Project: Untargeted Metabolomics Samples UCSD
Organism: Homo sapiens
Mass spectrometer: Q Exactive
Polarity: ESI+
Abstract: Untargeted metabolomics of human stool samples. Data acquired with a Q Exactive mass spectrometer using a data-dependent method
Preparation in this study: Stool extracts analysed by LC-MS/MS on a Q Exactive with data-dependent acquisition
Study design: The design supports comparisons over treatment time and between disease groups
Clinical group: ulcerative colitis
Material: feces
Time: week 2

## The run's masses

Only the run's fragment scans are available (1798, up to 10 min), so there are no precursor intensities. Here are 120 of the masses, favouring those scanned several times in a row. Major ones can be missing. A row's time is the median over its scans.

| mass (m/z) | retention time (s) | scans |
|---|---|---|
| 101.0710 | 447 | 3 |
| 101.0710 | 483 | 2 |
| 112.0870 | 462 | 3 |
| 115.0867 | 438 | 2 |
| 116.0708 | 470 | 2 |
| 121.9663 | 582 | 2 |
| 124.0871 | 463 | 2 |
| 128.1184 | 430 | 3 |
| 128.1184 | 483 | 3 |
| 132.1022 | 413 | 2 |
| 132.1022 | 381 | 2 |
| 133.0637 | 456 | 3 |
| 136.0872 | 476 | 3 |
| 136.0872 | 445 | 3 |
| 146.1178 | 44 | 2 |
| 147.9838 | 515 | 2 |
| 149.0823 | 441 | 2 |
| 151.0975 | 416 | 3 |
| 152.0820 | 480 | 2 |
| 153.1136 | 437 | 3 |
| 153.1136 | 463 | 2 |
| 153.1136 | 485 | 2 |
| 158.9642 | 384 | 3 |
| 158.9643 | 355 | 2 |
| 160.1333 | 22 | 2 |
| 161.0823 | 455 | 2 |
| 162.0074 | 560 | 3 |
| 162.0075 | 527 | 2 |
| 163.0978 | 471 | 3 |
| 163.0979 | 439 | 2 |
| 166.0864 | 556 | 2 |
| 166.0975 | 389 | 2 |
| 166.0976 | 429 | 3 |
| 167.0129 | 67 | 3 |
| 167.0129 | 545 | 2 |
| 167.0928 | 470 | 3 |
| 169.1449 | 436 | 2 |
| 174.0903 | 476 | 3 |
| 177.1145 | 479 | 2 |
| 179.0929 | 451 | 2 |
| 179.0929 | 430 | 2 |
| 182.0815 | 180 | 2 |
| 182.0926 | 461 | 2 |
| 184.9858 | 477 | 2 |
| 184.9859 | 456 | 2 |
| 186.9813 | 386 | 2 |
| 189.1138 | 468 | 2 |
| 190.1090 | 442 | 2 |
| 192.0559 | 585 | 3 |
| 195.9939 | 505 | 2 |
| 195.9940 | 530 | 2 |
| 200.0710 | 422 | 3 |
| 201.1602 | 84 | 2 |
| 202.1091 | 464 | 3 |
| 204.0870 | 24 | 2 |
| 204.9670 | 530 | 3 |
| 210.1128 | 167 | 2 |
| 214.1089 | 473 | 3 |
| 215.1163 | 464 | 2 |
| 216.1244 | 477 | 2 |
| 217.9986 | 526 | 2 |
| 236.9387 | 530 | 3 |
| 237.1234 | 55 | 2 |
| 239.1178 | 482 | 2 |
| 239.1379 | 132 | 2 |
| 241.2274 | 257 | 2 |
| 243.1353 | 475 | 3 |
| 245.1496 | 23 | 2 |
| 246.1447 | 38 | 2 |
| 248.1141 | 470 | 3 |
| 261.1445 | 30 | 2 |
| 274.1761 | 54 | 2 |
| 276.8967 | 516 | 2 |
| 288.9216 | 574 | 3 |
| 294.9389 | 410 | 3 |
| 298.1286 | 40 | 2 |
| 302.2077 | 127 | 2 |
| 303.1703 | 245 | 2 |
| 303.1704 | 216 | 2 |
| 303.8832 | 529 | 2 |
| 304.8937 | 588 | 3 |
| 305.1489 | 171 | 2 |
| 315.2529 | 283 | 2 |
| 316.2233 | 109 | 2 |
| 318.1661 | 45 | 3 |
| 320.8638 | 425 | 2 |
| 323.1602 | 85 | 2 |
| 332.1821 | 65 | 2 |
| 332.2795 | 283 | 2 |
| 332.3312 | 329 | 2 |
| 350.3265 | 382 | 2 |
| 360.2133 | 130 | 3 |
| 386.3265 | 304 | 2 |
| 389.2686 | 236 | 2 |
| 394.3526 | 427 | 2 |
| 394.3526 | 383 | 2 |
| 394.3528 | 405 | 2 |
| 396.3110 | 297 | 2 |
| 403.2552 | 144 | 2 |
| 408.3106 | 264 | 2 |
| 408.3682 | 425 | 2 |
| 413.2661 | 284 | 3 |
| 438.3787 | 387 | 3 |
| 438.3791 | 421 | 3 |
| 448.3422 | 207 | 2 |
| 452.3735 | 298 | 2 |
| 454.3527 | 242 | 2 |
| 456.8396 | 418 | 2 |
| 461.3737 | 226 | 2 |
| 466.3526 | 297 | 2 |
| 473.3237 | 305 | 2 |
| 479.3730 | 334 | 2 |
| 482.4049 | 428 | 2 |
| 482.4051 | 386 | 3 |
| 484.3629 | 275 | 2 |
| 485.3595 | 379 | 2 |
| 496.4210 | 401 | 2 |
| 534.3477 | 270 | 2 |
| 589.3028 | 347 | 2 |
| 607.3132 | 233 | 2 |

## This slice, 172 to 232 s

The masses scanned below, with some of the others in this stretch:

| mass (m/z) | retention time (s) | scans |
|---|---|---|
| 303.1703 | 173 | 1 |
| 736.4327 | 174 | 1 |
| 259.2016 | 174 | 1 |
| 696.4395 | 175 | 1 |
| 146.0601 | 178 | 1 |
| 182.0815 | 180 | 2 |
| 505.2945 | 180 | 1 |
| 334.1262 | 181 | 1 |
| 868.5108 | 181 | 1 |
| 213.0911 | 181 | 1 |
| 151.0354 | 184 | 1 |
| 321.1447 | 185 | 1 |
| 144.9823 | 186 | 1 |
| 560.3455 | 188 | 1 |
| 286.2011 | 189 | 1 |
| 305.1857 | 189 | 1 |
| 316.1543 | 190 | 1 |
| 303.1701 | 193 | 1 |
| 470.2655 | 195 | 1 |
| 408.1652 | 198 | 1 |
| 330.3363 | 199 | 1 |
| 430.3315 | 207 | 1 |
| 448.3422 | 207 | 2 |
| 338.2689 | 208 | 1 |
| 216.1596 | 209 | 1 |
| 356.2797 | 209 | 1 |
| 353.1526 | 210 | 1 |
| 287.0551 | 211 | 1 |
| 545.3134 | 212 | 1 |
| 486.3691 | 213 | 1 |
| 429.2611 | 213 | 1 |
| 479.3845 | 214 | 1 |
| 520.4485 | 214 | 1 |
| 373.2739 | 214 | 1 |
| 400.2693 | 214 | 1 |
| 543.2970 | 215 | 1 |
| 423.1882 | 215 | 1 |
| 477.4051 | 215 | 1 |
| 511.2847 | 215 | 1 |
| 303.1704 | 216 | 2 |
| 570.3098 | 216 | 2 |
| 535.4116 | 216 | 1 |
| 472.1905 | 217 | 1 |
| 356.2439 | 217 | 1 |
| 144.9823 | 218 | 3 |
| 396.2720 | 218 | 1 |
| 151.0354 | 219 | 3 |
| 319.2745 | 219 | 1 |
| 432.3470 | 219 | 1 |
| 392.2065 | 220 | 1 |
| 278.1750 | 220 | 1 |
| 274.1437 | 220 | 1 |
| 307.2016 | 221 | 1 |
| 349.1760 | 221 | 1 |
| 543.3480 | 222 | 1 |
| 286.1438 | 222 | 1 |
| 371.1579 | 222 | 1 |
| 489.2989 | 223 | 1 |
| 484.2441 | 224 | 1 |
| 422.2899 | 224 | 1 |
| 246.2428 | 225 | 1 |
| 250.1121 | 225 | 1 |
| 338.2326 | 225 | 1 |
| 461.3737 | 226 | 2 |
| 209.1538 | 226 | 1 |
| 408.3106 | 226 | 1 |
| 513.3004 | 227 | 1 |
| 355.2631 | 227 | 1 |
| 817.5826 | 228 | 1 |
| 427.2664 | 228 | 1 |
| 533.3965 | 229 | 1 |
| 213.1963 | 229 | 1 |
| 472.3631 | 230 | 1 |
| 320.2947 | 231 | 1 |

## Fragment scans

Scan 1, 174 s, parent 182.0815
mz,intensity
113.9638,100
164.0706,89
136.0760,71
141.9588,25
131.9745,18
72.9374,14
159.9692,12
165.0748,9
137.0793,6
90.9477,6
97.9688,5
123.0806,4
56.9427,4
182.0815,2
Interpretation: Ion formula probably C9H12NO3+. Some main peaks are unassigned, so the spectrum may be mixed.

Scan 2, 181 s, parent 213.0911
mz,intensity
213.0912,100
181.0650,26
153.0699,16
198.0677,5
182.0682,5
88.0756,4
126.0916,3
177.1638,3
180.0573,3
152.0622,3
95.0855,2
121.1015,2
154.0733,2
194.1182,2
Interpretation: Ion formula C14H13O2+; adduct and structure open.
Assigned peaks:
- 152.0622: C12H8+•
- 153.0699: C12H9+ (loss of C2H4O2)
- 180.0573: C13H8O+•
- 181.0650: C13H9O+ (loss of CH4O)
- 198.0677: C13H10O2+•
- 213.0912: C14H13O2+ (precursor)

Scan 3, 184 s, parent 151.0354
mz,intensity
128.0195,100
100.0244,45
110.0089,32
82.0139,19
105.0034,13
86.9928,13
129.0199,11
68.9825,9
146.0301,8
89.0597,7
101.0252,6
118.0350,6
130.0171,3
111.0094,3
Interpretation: Probably not a sample metabolite as such: magnesium adduct ion, MgC5H7N2O2+.

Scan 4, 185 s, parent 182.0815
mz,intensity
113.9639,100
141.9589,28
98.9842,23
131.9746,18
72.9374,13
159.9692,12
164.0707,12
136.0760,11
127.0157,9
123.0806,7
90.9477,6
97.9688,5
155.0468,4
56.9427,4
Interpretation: Ion formula probably C9H12NO3+. Some main peaks are unassigned, so the spectrum may be mixed.

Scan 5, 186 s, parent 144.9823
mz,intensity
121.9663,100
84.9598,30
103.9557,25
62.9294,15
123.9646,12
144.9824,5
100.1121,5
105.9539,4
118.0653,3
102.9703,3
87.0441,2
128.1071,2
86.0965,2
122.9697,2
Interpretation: Likely inorganic or metal-containing ion.

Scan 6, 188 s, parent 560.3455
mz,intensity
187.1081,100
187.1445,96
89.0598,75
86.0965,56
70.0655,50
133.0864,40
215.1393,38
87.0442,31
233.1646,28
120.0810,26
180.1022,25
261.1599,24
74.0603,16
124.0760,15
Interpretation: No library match. Candidate ion formulas, none certain: C27H51N3O7P+, score 0.09. Small ions: 133.0864 C6H13O3+, 124.0760 C7H10NO+, 120.0810 C8H10N+, 89.0598 C4H9O2+, 87.0442 C4H7O2+, 86.0965 C5H12N+, 74.0603 C3H8NO+, 70.0655 C4H8N+. Often a marker: 133.0864 (polyethylene glycol unit), 120.0810 (phenylalanine immonium), 89.0598 (polyethylene glycol unit); isomers are possible.

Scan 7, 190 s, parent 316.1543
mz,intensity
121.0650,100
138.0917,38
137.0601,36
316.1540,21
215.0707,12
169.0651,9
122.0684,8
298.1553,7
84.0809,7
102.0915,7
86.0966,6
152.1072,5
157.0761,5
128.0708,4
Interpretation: Likely formula C18H21NO4 ([M+H]+, ion C18H22NO4+).
Assigned peaks:
- 84.0809: C5H10N+
- 86.0966: C5H12N+
- 102.0915: C5H12NO+
- 121.0650: C8H9O+
- 128.0708: C6H10NO2+
- 137.0601: C8H9O2+
- 138.0917: C8H12NO+
- 152.1072: C9H14NO+
- 169.0651: C12H9O+
- 215.0707: C13H11O3+
- 316.1540: C18H22NO4+ (precursor)
Candidates for C18H21NO4 [M+H]+, with the chance of each:
- n-dihydroferuloyltyramine, COc1cc(CCC(=O)NCCc2ccc(O)cc2)ccc1O (45%)
- other (55%)

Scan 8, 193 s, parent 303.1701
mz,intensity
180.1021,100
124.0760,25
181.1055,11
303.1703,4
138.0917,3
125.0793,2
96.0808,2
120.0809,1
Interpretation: Ion formula probably C17H23N2O3+.
Assigned peaks:
- 124.0760: C7H10NO+
- 180.1021: C10H14NO2+
- 303.1703: C17H23N2O3+ (precursor)

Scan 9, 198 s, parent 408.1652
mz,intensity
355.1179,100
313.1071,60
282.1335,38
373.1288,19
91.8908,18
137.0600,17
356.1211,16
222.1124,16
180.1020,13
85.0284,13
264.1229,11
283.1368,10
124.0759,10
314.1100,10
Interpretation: Ion formula C20H26NO8+; adduct and structure open.
Assigned peaks:
- 85.0284: C4H5O2+
- 137.0600: C8H9O2+
- 180.1020: C10H14NO2+
- 222.1124: C12H16NO3+
- 264.1229: C14H18NO4+
- 282.1335: C14H20NO5+
- 313.1071: C18H17O5+
- 355.1179: C20H19O6+ (loss of 2 H2O + NH3)
- 373.1288: C20H21O7+ (loss of H2O + NH3)

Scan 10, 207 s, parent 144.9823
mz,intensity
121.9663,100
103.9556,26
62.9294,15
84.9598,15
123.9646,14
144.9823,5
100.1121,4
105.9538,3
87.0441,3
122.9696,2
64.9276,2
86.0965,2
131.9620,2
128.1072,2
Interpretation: Likely inorganic or metal-containing ion.

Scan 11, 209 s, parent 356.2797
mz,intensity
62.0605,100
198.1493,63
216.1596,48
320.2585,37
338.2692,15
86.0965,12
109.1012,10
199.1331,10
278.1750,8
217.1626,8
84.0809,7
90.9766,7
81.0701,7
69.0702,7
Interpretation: Likely formula C20H37NO4 ([M+H]+, ion C20H38NO4+).
Assigned peaks:
- 62.0605: C2H8NO+
- 69.0702: C5H9+
- 81.0701: C6H9+
- 84.0809: C5H10N+
- 86.0965: C5H12N+
- 109.1012: C8H13+
- 198.1493: C11H20NO2+
- 199.1331: C11H19O3+
- 216.1596: C11H22NO3+
- 320.2585: C20H34NO2+ (loss of 2 H2O)
- 338.2692: C20H36NO3+ (loss of H2O)

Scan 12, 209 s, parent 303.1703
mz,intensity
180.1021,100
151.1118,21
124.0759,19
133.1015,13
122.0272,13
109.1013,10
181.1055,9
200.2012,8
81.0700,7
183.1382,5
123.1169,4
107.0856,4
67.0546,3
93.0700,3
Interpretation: Ion formula probably C17H23N2O3+.
Assigned peaks:
- 81.0700: C6H9+
- 109.1013: C8H13+
- 123.1169: C9H15+
- 124.0759: C7H10NO+
- 133.1015: C10H13+
- 151.1118: C10H15O+
- 180.1021: C10H14NO2+
- 183.1382: C11H19O2+

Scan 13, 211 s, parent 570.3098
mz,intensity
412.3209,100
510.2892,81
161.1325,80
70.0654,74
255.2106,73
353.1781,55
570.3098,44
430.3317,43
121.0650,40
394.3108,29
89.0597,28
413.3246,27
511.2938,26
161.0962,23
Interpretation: Likely formula C29H47NO8S ([M+H]+, ion C29H48NO8S+). Class: Steroids and steroid derivatives.
Assigned peaks:
- 70.0654: C4H8N+
- 121.0650: C8H9O+
- 161.0962: C11H13O+
- 161.1325: C12H17+
- 255.2106: C19H27+
- 353.1781: C19H29O4S+
- 394.3108: C27H40NO+
- 412.3209: C27H42NO2+
- 430.3317: C27H44NO3+
- 510.2892: C27H44NO6S+ (loss of C2H4O2)
- 570.3098: C29H48NO8S+ (precursor)

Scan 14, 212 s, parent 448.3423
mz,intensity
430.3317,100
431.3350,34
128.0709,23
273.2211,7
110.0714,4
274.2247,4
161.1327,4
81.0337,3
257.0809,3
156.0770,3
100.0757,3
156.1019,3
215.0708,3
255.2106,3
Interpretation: Ion formula C27H46NO4+; adduct and structure open. Class: Steroids and steroid derivatives.
Assigned peaks:
- 128.0709: C6H10NO2+
- 273.2211: C19H29O+
- 430.3317: C27H44NO3+ (loss of H2O)

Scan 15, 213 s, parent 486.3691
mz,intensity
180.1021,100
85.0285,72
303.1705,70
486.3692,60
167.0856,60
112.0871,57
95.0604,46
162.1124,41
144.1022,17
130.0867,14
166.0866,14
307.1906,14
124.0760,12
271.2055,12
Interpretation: Ion formula probably C29H48N3O3+.
Assigned peaks:
- 85.0285: C4H5O2+
- 95.0604: C5H7N2+
- 112.0871: C5H10N3+
- 124.0760: C7H10NO+
- 130.0867: C6H12NO2+
- 144.1022: C7H14NO2+
- 162.1124: C7H16NO3+
- 166.0866: C9H12NO2+
- 167.0856: C13H11+
- 180.1021: C10H14NO2+
- 271.2055: C19H27O+
- 303.1705: C17H23N2O3+
- 486.3692: C29H48N3O3+ (precursor)

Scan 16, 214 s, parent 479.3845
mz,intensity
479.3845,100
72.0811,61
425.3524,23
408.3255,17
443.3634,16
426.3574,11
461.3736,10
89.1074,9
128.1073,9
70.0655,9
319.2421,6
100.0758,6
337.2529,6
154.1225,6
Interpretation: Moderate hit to Putrescine-CA, CC(CCC(=O)NCCCCN)C1CCC2C3C(O)CC4CC(O)CCC4(C)C3CC(O)C12C; C28H50N2O4 as [M+H]+. The formula is firmer than the structure.
Assigned peaks:
- 72.0811: C4H10N+
- 89.1074: C4H13N2+
- 100.0758: C5H10NO+
- 128.1073: C7H14NO+
- 154.1225: C9H16NO+
- 408.3255: C28H42NO+
- 425.3524: C28H45N2O+ (loss of 3 H2O)
- 443.3634: C28H47N2O2+ (loss of 2 H2O)
- 461.3736: C28H49N2O3+ (loss of H2O)
- 479.3845: C28H51N2O4+ (precursor)

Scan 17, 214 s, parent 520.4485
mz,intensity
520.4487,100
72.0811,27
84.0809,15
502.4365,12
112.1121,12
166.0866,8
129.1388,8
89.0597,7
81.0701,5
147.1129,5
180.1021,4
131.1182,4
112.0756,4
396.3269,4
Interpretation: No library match. No formula scored well. Small ions: 166.0866 C9H12NO2+, 147.1129 C6H15N2O2+, 131.1182 C6H15N2O+, 129.1388 C7H17N2+, 112.1121 C7H14N+, 112.0756 C6H10NO+, 89.0597 C4H9O2+, 84.0809 C5H10N+, 81.0701 C6H9+, 72.0811 C4H10N+. Often a marker: 89.0597 (polyethylene glycol unit), 84.0809 (lysine or pipecolate immonium); isomers are possible.

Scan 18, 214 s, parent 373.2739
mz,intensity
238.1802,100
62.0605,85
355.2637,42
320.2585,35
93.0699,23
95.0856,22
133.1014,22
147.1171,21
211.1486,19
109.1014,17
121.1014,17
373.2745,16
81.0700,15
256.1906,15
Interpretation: Ion formula C24H37O3+; adduct and structure open.
Assigned peaks:
- 81.0700: C6H9+
- 93.0699: C7H9+
- 95.0856: C7H11+
- 109.1014: C8H13+
- 121.1014: C9H13+
- 133.1014: C10H13+
- 147.1171: C11H15+
- 211.1486: C16H19+
- 355.2637: C24H35O2+ (loss of H2O)
- 373.2745: C24H37O3+ (precursor)

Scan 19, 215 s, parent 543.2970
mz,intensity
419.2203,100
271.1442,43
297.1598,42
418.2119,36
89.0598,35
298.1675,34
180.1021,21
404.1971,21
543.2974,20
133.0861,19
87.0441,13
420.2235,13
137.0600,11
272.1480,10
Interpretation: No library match. No formula scored well. Small ions: 137.0600 C8H9O2+, 133.0861 C6H13O3+, 89.0598 C4H9O2+, 87.0441 C4H7O2+. Often a marker: 133.0861 (polyethylene glycol unit), 89.0598 (polyethylene glycol unit); isomers are possible.

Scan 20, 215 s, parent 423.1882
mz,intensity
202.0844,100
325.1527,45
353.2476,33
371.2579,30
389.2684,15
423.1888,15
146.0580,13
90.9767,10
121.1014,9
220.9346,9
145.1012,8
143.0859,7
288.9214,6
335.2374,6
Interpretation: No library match. No formula scored well. Small ions: 145.1012 C11H13+, 143.0859 C11H11+, 121.1014 C9H13+.

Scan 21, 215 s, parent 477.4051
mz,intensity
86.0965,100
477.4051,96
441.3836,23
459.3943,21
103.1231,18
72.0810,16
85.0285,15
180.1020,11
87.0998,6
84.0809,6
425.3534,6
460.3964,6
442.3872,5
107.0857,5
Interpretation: Level 3: C29H52N2O3 | [M+H]+ | NCCCCCNC(=O)CCC(C)C1CCC2C3C(O)CC4CC(O)CCC4(C)C3CCC12C or isomer.
Assigned peaks:
- 84.0809: C5H10N+
- 86.0965: C5H12N+
- 103.1231: C5H15N2+
- 107.0857: C8H11+
- 441.3836: C29H49N2O+ (loss of 2 H2O)
- 459.3943: C29H51N2O2+ (loss of H2O)
- 477.4051: C29H53N2O3+ (precursor)

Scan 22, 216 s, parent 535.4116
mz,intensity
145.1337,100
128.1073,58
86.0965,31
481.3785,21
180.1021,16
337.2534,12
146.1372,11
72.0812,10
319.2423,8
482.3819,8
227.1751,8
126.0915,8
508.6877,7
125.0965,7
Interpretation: Ion formula C31H55N2O5+; adduct and structure open. Class: Steroids and steroid derivatives.
Assigned peaks:
- 72.0812: C4H10N+
- 86.0965: C5H12N+
- 125.0965: C8H13O+
- 126.0915: C7H12NO+
- 128.1073: C7H14NO+
- 145.1337: C7H17N2O+
- 180.1021: C10H14NO2+
- 227.1751: C12H23N2O2+
- 481.3785: C31H49N2O2+ (loss of 3 H2O)

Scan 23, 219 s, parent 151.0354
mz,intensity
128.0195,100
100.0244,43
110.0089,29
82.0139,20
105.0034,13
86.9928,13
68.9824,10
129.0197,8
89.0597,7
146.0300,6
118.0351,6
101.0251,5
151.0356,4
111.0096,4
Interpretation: Probably not a sample metabolite as such: magnesium adduct ion, MgC5H7N2O2+.

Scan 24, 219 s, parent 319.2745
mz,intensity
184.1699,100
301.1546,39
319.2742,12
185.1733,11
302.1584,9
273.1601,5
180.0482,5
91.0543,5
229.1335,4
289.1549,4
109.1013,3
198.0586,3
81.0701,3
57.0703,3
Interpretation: Ion formula probably C20H35N2O+.
Assigned peaks:
- 91.0543: C7H7+
- 184.1699: C11H22NO+
- 319.2742: C20H35N2O+ (precursor)
Candidates for C20H35N2O [M]+, with the chance of each:
- benzyl-dimethyl-[2-(nonanoylamino)ethyl]azanium, CCCCCCCCC(=O)NCC[N+](C)(C)Cc1ccccc1 (5%)
- benzyl-dimethyl-[2-(octanoylamino)propyl]azanium, CCCCCCCC(=O)NC(C)C[N+](C)(C)Cc1ccccc1 (5%)
- other (90%)

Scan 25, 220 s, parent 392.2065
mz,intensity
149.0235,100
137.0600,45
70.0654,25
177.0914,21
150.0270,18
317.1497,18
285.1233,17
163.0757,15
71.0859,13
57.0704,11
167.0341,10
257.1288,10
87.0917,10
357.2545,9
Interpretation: Ion formula C21H30NO6+; adduct and structure open.
Assigned peaks:
- 57.0704: C4H9+
- 71.0859: C5H11+
- 137.0600: C8H9O2+
- 149.0235: C8H5O3+
- 163.0757: C10H11O2+
- 167.0341: C8H7O4+
- 177.0914: C11H13O2+

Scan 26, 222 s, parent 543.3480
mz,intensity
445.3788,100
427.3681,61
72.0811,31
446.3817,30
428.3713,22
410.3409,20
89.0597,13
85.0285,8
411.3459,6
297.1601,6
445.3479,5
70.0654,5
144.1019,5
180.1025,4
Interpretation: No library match. No formula scored well. Small ions: 89.0597 C4H9O2+, 85.0285 C4H5O2+, 72.0811 C4H10N+.

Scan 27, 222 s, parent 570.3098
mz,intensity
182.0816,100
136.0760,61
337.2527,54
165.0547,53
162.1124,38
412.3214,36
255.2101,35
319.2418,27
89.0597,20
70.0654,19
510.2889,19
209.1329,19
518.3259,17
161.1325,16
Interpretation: Likely formula C29H47NO8S ([M+H]+, ion C29H48NO8S+). This scan alone may not settle the call.
Assigned peaks:
- 70.0654: C4H8N+
- 136.0760: C8H10NO+
- 161.1325: C12H17+
- 162.1124: C7H16NO3+
- 165.0547: C9H9O3+
- 182.0816: C9H12NO3+
- 209.1329: C16H17+
- 255.2101: C19H27+
- 337.2527: C24H33O+
- 412.3214: C27H42NO2+
- 510.2889: C27H44NO6S+ (loss of C2H4O2)

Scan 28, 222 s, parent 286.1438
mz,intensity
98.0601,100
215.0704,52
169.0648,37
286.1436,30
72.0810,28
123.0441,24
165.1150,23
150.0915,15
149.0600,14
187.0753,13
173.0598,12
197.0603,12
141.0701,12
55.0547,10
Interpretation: Likely formula C17H19NO3 ([M+H]+, ion C17H20NO3+).
Assigned peaks:
- 55.0547: C4H7+
- 72.0810: C4H10N+
- 98.0601: C5H8NO+
- 123.0441: C7H7O2+
- 141.0701: C11H9+
- 149.0600: C9H9O2+
- 150.0915: C9H12NO+
- 165.1150: C10H15NO+•
- 169.0648: C12H9O+
- 173.0598: C11H9O2+
- 187.0753: C12H11O2+ (loss of C5H9NO)
- 197.0603: C13H9O2+ (loss of C4H11NO)
- 215.0704: C13H11O3+ (loss of C4H9N)
- 286.1436: C17H20NO3+ (precursor)
Candidates for C17H19NO3 [M+H]+, with the chance of each:
- O=C(C=CC=CC=Cc1ccc(O)c(O)c1)N1CCCC1 (in silico) (17%)
- other (83%)

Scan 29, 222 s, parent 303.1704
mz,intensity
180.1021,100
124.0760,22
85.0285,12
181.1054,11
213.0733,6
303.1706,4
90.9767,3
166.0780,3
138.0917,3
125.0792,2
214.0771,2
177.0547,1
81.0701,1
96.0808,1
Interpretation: Ion formula probably C17H23N2O3+.
Assigned peaks:
- 85.0285: C4H5O2+
- 124.0760: C7H10NO+
- 180.1021: C10H14NO2+
- 303.1706: C17H23N2O3+ (precursor)

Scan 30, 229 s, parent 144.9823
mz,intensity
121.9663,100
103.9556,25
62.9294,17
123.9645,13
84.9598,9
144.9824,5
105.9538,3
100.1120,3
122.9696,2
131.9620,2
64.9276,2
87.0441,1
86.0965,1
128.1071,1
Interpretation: Likely inorganic or metal-containing ion.

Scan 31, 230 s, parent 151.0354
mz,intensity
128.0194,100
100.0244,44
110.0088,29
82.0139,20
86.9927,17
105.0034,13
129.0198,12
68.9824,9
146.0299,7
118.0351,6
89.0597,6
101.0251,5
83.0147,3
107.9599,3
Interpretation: Probably not a sample metabolite as such: magnesium adduct ion, MgC5H7N2O2+.

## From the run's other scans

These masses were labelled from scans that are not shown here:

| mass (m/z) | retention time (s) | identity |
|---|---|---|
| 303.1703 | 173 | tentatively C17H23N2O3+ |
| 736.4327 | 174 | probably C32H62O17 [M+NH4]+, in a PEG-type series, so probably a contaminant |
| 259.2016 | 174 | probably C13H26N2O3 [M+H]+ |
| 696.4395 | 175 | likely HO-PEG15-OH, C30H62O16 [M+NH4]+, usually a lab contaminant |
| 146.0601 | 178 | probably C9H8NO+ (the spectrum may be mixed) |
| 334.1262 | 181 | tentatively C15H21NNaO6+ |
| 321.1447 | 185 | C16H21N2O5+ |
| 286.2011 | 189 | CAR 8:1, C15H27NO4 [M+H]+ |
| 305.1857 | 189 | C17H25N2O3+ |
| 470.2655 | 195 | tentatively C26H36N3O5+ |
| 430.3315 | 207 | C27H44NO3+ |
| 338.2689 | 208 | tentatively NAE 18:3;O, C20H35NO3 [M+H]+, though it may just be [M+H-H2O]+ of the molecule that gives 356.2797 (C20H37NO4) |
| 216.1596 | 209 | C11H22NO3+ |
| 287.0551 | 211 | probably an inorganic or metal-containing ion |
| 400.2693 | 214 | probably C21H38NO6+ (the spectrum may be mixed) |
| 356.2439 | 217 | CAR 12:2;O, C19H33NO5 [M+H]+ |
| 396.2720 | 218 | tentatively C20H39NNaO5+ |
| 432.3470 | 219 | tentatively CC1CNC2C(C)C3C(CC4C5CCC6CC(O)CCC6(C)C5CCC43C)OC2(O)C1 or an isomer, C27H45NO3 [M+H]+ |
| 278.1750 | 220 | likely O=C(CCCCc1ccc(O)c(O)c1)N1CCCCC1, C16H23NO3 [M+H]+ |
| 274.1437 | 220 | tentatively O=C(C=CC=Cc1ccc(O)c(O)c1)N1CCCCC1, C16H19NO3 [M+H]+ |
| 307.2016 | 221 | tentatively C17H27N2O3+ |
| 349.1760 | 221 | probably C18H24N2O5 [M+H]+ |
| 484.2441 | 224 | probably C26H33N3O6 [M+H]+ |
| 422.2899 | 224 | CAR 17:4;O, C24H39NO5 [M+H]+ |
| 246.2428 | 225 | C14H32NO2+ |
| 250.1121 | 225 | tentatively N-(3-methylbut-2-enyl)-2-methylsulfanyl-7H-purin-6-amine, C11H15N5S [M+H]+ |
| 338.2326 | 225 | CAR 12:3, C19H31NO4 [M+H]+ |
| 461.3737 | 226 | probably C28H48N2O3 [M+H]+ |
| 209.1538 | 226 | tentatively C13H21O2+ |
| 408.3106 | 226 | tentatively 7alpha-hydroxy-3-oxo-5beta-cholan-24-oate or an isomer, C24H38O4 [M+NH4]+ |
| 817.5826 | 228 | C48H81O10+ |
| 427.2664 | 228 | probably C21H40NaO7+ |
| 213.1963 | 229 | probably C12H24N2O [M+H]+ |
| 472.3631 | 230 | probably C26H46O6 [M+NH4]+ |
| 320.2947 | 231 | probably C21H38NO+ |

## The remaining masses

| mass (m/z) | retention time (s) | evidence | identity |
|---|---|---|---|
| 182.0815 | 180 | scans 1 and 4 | tentatively C9H12NO3+ (the spectrum may be mixed) |
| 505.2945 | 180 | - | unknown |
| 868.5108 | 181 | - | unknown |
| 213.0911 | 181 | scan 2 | C14H13O2+ |
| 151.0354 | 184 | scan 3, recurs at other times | probably a magnesium adduct ion (perhaps background, or a peak's tail) |
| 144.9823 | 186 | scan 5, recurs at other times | probably an inorganic or metal-containing ion (perhaps background, or a peak's tail) |
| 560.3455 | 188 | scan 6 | unknown |
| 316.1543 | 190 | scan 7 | probably C18H21NO4 [M+H]+ |
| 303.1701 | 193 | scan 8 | tentatively C17H23N2O3+ |
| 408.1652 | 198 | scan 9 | C20H26NO8+ |
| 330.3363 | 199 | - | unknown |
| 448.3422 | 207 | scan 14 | C27H46NO4+ |
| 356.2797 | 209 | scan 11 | probably C20H37NO4 [M+H]+ |
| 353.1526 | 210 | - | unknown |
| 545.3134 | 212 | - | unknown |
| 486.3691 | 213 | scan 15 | tentatively C29H48N3O3+ |
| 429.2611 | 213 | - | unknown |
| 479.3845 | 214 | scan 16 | tentatively Putrescine-CA or an isomer, C28H50N2O4 [M+H]+ |
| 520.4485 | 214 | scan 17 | unknown |
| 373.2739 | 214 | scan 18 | C24H37O3+ |
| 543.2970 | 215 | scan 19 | unknown |
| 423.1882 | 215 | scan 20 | unknown |
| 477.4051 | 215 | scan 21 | tentatively CC(CCC(=O)NCCCCCN)C1CCC2C3C(O)CC4CC(O)CCC4(C)C3CCC12C or an isomer, C29H52N2O3 [M+H]+ |
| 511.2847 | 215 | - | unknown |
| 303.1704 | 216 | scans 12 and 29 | tentatively C17H23N2O3+ |
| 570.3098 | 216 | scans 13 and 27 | probably C29H47NO8S [M+H]+ |
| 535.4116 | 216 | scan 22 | C31H55N2O5+ |
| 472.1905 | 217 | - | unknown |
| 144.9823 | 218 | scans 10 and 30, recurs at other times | probably an inorganic or metal-containing ion (perhaps background, or a peak's tail) |
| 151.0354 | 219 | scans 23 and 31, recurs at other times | probably a magnesium adduct ion (perhaps background, or a peak's tail) |
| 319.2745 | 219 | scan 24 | tentatively C20H35N2O+ |
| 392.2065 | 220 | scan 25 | C21H30NO6+ |
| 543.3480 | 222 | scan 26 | unknown |
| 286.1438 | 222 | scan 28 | probably C17H19NO3 [M+H]+ |
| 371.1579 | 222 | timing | probably [M+Na]+ of the molecule that gives 349.1760 (C18H24N2O5) |
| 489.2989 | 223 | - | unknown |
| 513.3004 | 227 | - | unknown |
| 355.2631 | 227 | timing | probably [M+H-2H2O]+ of the molecule that gives 408.3106 (tentatively 7alpha-hydroxy-3-oxo-5beta-cholan-24-oate or an isomer) |
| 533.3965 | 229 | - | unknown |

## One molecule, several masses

- At 221 s, 2 masses probably come from one molecule, C18H24N2O5: 349.1760 [M+H]+ and 371.1579 [M+Na]+.
- At 226 s, 2 masses probably come from one molecule, tentatively 7alpha-hydroxy-3-oxo-5beta-cholan-24-oate or an isomer (C24H38O4): 408.3106 [M+NH4]+ and 355.2631 [M+H-2H2O]+.